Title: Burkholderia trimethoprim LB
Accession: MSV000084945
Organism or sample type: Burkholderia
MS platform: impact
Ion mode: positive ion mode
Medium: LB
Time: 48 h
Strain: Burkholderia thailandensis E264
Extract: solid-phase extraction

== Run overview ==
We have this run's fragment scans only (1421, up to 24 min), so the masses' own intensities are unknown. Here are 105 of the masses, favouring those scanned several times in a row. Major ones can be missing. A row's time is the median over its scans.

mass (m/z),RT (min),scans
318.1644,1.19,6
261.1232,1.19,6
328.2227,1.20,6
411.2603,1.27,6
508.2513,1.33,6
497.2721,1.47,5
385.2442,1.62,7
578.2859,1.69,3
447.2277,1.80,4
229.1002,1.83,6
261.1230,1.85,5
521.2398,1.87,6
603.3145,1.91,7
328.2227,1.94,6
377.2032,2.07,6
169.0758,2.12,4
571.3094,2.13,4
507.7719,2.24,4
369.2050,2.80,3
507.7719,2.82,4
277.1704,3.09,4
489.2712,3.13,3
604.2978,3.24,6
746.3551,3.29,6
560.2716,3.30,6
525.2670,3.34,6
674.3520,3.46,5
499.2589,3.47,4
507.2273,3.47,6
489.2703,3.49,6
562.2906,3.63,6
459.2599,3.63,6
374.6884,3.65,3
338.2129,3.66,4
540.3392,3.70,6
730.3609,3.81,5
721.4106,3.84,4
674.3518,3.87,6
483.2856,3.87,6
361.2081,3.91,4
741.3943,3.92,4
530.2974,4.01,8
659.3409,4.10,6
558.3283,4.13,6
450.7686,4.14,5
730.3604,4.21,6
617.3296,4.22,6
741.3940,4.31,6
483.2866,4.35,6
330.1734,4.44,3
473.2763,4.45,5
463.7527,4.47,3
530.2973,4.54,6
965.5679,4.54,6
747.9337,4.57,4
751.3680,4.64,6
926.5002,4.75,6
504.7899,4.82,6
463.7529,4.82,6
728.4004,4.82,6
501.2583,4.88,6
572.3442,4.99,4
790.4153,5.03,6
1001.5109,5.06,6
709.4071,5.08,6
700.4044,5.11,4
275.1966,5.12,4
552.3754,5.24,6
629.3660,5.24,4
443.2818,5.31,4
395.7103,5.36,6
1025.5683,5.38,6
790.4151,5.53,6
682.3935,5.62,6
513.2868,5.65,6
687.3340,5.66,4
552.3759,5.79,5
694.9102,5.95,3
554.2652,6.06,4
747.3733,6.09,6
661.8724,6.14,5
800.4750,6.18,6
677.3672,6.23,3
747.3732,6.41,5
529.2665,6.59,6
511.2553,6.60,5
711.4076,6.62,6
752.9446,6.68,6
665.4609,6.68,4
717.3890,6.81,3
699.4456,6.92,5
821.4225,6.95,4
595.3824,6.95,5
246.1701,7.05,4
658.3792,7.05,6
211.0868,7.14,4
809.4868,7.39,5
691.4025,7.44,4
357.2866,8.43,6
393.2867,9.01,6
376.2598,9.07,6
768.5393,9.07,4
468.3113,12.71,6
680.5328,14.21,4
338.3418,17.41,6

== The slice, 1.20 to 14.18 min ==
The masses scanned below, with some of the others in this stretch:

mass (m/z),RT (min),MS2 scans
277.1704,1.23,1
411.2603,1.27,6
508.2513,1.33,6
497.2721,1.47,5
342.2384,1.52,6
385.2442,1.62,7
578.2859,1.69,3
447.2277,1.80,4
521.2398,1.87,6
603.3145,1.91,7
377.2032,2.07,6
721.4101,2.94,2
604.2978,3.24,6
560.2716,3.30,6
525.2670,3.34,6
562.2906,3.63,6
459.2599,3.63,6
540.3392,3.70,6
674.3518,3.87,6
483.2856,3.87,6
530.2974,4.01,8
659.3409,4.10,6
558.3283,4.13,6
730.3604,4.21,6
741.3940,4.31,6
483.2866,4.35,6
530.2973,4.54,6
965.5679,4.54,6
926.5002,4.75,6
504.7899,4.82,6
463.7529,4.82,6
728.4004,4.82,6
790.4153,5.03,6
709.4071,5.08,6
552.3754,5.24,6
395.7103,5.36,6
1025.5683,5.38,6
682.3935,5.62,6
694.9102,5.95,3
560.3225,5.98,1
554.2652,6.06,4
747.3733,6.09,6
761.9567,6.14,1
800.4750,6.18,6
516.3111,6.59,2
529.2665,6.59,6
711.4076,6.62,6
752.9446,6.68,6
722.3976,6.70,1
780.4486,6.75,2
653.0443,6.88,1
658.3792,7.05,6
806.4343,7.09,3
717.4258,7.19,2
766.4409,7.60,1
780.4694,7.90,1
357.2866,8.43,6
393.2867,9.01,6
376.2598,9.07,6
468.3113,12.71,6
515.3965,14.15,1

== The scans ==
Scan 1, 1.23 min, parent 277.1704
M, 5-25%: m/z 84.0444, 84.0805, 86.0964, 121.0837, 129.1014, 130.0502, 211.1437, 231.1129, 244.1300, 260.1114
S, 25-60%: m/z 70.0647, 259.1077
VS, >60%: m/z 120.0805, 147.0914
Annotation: Low-mass fragments fit 147.0914 C9H11N2+, 86.0964 C5H12N+, 84.0805 C5H10N+, 84.0444 C4H6NO+, 70.0647 C4H8N+. Possible markers: 84.0444 (glutamate or glutamine fragment), 70.0647 (proline immonium).

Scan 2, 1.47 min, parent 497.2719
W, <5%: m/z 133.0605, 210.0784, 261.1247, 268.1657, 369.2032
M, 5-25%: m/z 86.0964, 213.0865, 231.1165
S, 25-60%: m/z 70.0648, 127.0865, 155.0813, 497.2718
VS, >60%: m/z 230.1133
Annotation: [M+H]+ of C22H36N6O7; a weak lead is CCC(C)C(NC(=O)C1CCCN1C(=O)CN)C(=O)N1CCCC1C(=O)NC(CC(N)=O)C(=O)O or something close to it. Likely class: Polypeptides.
Possible structures for C22H36N6O7 [M+H]+ (probability):
  CCC(C)C(NC(=O)C1CCCN1C(=O)CN)C(=O)N1CCCC1C(=O)NC(CC(N)=O)C(=O)O: 20%
  CC(C)CC(NC(=O)C1CCCN1C(=O)CN)C(=O)N1CCCC1C(=O)NC(CC(N)=O)C(=O)O (in silico): 6%
  none of these: 74%
Peaks:
  70.0648 = C4H8N+
  86.0964 = C5H12N+
  127.0865 = C6H11N2O+
  133.0605 = C4H9N2O3+
  155.0813 = C7H11N2O2+
  213.0865 = C9H13N2O4+
  230.1133 = C9H16N3O4+
  268.1657 = C13H22N3O3+
  497.2718 = C22H37N6O7+ (precursor)

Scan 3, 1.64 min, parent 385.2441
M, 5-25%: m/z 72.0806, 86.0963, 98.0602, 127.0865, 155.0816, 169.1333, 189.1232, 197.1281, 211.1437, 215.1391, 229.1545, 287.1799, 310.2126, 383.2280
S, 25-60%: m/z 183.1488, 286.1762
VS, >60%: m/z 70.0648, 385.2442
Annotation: C18H33N4O5+; most likely C18H32N4O5 as [M+H]+. No structure assigned. Likely class: Polypeptides.
Peaks:
  70.0648 = C4H8N+
  72.0806 = C4H10N+
  86.0963 = C5H12N+
  98.0602 = C5H8NO+
  127.0865 = C6H11N2O+
  155.0816 = C7H11N2O2+
  169.1333 = C9H17N2O+
  189.1232 = C8H17N2O3+
  197.1281 = C10H17N2O2+
  215.1391 = C10H19N2O3+
  229.1545 = C11H21N2O3+
  286.1762 = C13H24N3O4+
  310.2126 = C16H28N3O3+
  385.2442 = C18H33N4O5+ (precursor)

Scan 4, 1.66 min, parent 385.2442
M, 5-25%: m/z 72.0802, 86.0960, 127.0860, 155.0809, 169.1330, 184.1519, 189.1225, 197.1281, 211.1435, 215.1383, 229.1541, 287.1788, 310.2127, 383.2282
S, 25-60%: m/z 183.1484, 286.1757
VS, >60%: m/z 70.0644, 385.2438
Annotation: C18H33N4O5+; most likely C18H32N4O5 as [M+H]+. No structure assigned.
Possible structures for C18H32N4O5 [M+H]+ (probability):
  CC(C)CC(NC(=O)C1CCCN1C(=O)C(N)C(C)C)C(=O)NCC(=O)O (in silico): 14%
  CCC(C)C(NC(=O)C1CCCN1C(=O)C(N)C(C)C)C(=O)NCC(=O)O (in silico): 5%
  none of these: 81%
Peaks:
  70.0644 = C4H8N+
  72.0802 = C4H10N+
  86.0960 = C5H12N+
  127.0860 = C6H11N2O+
  155.0809 = C7H11N2O2+
  169.1330 = C9H17N2O+
  189.1225 = C8H17N2O3+
  197.1281 = C10H17N2O2+
  215.1383 = C10H19N2O3+
  229.1541 = C11H21N2O3+
  286.1757 = C13H24N3O4+
  310.2127 = C16H28N3O3+
  385.2438 = C18H33N4O5+ (precursor)

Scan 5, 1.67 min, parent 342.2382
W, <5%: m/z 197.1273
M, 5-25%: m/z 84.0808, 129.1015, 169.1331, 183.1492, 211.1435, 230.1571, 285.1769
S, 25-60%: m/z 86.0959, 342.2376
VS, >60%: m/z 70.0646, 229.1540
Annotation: [M+H]+, C17H31N3O4, C1CCN(C(=O)C(N)C(C)CC)C1C(=O)NC(C(=O)O)C(C)CC, diprotin A [level 2] A positional isomer or stereoisomer could give the same spectrum. (Organic acids and derivatives > Carboxylic acids and derivatives).
Peaks:
  70.0646 = C4H8N+
  84.0808 = C5H10N+
  86.0959 = C5H12N+
  129.1015 = C6H13N2O+
  229.1540 = C11H21N2O3+
  342.2376 = C17H32N3O4+ (precursor)

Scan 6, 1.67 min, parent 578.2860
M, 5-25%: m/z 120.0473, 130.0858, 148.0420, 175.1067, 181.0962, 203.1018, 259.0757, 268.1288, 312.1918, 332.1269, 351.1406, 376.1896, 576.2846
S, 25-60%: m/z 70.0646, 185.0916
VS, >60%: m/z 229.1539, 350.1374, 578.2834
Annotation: C24H44N5O9S+; most likely C24H43N5O9S as [M+H]+. No structure assigned. Likely class: Polypeptides.
Peaks:
  70.0646 = C4H8N+
  120.0473 = C4H10NOS+
  130.0858 = C6H12NO2+
  148.0420 = C5H10NO2S+
  175.1067 = C7H15N2O3+
  181.0962 = C9H13N2O2+
  185.0916 = C8H13N2O3+
  203.1018 = C8H15N2O4+
  229.1539 = C11H21N2O3+
  268.1288 = C12H18N3O4+
  312.1918 = C15H26N3O4+
  332.1269 = C13H22N3O5S+
  350.1374 = C13H24N3O6S+
  376.1896 = C16H30N3O5S+
  578.2834 = C24H44N5O9S+ (precursor)

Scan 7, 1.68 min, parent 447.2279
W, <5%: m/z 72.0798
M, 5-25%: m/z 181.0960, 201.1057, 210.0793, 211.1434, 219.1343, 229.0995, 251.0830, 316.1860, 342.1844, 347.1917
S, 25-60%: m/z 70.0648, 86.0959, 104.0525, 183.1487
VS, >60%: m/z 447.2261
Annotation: C19H35N4O6S+; most likely C19H34N4O6S as [M+H]+. No structure assigned.
Possible structures for C19H34N4O6S [M+H]+ (probability):
  CCC(C)C(NC(=O)C1CCCN1C(=O)C(N)CCSC)C(=O)NC(CO)C(=O)O (in silico): 8%
  CSCCC(N)C(=O)N1CCCC1C(=O)NC(CC(C)C)C(=O)NC(CO)C(=O)O (in silico): 6%
  none of these: 86%
Peaks:
  70.0648 = C4H8N+
  72.0798 = C4H10N+
  86.0959 = C5H12N+
  104.0525 = C4H10NS+
  181.0960 = C9H13N2O2+
  201.1057 = C9H17N2OS+
  210.0793 = C7H16NO4S+
  219.1343 = C9H19N2O4+
  316.1860 = C14H26N3O5+
  342.1844 = C16H28N3O3S+
  347.1917 = C14H27N4O6+
  447.2261 = C19H35N4O6S+ (precursor)

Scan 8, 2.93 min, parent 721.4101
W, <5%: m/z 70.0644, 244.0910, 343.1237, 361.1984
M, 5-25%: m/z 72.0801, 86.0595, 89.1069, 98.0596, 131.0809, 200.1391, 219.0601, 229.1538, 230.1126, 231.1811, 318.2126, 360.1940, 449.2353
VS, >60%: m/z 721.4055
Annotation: Low-mass fragments fit 131.0809 C5H11N2O2+, 89.1069 C4H13N2+, 86.0595 C4H8NO+, 72.0801 C4H10N+, 70.0644 C4H8N+. Possible markers: 70.0644 (proline immonium).

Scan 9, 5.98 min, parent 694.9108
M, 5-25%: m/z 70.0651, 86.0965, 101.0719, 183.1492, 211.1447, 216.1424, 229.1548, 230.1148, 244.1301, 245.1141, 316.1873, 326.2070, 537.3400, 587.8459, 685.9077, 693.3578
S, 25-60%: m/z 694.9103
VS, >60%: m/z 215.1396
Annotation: Low-mass fragments fit 86.0965 C5H12N+, 70.0651 C4H8N+. Possible markers: 70.0651 (proline immonium).

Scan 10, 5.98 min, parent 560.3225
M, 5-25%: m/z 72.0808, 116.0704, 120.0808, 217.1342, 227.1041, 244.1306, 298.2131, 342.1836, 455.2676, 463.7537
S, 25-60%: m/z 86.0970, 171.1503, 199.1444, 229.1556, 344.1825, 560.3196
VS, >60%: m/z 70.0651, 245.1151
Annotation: Low-mass fragments fit 116.0704 C5H10NO2+, 86.0970 C5H12N+, 72.0808 C4H10N+, 70.0651 C4H8N+. Possible markers: 86.0970 (leucine or isoleucine immonium), 70.0651 (proline immonium).

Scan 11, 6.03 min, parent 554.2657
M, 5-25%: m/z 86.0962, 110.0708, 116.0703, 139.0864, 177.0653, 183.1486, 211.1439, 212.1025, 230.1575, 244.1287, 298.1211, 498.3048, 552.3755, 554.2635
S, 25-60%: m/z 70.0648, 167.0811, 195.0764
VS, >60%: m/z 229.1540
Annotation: Low-mass fragments fit 139.0864 C7H11N2O+, 116.0703 C5H10NO2+, 110.0708 C5H8N3+, 86.0962 C5H12N+, 70.0648 C4H8N+. Possible markers: 110.0708 (histidine immonium), 86.0962 (leucine or isoleucine immonium), 70.0648 (proline immonium).

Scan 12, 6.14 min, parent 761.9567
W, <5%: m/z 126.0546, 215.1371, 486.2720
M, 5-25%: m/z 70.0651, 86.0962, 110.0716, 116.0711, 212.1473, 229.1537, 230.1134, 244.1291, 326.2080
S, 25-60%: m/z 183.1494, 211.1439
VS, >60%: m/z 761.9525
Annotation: Low-mass fragments fit 116.0711 C5H10NO2+, 86.0962 C5H12N+, 70.0651 C4H8N+. Possible markers: 86.0962 (leucine or isoleucine immonium), 70.0651 (proline immonium).

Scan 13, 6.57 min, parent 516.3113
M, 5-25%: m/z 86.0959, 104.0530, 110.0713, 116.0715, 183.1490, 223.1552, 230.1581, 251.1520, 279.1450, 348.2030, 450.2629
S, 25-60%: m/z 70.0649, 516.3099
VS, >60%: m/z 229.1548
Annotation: Low-mass fragments fit 86.0959 C5H12N+, 70.0649 C4H8N+. Possible markers: 70.0649 (proline immonium).

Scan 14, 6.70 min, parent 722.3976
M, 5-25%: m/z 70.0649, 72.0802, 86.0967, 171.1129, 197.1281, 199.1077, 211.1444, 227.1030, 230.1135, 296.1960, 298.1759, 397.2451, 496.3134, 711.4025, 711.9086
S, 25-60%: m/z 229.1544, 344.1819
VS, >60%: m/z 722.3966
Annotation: Low-mass fragments fit 86.0967 C5H12N+, 72.0802 C4H10N+, 70.0649 C4H8N+. Possible markers: 86.0967 (leucine or isoleucine immonium), 70.0649 (proline immonium).

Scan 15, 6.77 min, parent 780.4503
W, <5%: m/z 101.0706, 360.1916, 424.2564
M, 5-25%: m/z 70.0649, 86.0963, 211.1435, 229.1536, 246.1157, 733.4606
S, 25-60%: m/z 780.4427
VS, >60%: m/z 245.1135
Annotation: Low-mass fragments fit 86.0963 C5H12N+, 70.0649 C4H8N+.

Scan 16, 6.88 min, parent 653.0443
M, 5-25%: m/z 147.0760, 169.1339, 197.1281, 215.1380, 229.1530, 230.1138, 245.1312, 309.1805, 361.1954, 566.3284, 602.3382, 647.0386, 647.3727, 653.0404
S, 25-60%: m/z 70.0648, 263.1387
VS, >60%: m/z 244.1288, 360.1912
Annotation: Low-mass fragments fit 169.1339 C9H17N2O+, 147.0760 C5H11N2O3+, 70.0648 C4H8N+. Possible markers: 70.0648 (proline immonium).

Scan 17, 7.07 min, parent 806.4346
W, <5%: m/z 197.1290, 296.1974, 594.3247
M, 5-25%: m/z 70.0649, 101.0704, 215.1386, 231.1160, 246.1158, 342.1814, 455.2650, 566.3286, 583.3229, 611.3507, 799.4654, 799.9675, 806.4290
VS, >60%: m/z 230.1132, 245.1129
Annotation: Low-mass fragments fit 101.0704 C4H9N2O+, 70.0649 C4H8N+. Possible markers: 70.0649 (proline immonium).

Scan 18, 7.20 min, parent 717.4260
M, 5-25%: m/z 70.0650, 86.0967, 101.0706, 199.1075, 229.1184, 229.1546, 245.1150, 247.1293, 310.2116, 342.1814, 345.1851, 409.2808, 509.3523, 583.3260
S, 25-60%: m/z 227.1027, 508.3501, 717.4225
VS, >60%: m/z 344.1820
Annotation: Low-mass fragments fit 101.0706 C4H9N2O+, 86.0967 C5H12N+, 70.0650 C4H8N+. Possible markers: 70.0650 (proline immonium).

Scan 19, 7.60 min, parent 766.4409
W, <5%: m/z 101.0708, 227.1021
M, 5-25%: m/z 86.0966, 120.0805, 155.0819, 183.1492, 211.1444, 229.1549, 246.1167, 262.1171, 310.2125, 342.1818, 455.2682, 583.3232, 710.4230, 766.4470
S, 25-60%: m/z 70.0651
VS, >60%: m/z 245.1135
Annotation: Low-mass fragments fit 86.0966 C5H12N+, 70.0651 C4H8N+. Possible markers: 86.0966 (leucine or isoleucine immonium), 70.0651 (proline immonium).

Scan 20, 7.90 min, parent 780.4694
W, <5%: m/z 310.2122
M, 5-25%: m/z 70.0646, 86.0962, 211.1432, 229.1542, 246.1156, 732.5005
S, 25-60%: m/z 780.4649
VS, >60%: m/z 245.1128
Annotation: Low-mass fragments fit 86.0962 C5H12N+, 70.0646 C4H8N+.

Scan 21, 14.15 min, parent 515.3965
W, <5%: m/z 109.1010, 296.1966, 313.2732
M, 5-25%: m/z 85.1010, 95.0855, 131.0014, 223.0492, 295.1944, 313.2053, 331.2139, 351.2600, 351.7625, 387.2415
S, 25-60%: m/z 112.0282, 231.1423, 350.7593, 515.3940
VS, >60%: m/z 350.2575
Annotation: Low-mass fragments fit 95.0855 C7H11+, 85.1010 C6H13+.

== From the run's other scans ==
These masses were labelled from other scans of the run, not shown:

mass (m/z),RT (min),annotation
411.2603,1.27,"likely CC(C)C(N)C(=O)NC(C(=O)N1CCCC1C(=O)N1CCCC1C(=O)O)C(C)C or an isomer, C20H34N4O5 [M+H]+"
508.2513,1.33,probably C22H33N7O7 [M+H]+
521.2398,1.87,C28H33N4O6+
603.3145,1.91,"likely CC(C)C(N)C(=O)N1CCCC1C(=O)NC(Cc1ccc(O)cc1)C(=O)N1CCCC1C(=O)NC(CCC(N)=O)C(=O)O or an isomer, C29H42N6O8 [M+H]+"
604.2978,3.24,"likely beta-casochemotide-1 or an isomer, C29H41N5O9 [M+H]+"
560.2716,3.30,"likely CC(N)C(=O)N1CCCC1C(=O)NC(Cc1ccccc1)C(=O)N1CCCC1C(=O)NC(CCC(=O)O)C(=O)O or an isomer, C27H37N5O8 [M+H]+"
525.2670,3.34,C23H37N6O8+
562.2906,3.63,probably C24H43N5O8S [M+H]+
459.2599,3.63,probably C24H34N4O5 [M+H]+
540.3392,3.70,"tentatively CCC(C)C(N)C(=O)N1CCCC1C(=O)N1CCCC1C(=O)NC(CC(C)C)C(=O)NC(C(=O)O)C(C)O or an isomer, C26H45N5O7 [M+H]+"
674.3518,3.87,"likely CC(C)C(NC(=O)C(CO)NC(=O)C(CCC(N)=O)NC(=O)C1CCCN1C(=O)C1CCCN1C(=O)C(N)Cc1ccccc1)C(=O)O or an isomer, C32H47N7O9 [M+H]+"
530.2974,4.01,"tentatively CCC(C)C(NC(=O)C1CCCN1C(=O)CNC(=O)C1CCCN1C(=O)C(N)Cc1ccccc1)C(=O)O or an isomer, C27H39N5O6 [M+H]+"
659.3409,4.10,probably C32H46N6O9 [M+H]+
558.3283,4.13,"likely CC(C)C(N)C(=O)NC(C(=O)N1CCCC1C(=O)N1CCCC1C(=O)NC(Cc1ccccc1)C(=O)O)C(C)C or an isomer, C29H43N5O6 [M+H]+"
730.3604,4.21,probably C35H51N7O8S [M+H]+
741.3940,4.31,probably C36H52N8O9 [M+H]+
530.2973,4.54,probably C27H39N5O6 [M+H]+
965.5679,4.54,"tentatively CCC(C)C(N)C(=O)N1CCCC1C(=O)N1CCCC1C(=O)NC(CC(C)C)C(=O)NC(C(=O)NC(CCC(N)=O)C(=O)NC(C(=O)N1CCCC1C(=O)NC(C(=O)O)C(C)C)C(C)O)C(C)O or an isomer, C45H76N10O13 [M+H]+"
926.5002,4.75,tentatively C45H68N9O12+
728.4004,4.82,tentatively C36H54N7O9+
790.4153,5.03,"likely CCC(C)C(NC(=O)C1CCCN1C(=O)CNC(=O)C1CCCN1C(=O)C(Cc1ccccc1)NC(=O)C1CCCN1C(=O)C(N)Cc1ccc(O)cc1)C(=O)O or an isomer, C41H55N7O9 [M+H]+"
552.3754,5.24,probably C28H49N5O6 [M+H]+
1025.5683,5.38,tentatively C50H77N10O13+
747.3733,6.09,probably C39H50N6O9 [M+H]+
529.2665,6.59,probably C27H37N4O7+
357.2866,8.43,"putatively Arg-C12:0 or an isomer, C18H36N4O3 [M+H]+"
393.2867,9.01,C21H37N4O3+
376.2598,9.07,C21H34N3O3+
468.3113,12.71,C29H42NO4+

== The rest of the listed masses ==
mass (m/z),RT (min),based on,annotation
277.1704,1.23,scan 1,unknown
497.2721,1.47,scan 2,"tentatively CCC(C)C(NC(=O)C1CCCN1C(=O)CN)C(=O)N1CCCC1C(=O)NC(CC(N)=O)C(=O)O or an isomer, C22H36N6O7 [M+H]+"
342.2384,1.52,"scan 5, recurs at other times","putatively diprotin A or an isomer, C17H31N3O4 [M+H]+ (perhaps background, or a peak's tail)"
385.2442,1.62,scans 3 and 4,probably C18H32N4O5 [M+H]+
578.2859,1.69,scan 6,probably C24H43N5O9S [M+H]+
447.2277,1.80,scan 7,probably C19H34N4O6S [M+H]+
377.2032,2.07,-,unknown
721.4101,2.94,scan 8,unknown
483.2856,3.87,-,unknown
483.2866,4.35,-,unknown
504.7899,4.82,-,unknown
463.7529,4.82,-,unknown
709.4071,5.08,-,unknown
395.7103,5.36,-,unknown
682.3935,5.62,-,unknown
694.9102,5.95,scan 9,unknown
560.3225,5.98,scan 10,unknown
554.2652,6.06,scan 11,unknown
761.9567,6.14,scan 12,unknown
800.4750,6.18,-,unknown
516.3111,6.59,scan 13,unknown
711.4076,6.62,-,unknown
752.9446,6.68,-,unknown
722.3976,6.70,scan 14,unknown
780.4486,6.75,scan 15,unknown
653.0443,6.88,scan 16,unknown
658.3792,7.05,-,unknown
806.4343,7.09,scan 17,unknown
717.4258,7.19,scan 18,unknown
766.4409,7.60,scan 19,unknown
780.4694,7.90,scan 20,unknown
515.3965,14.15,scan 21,unknown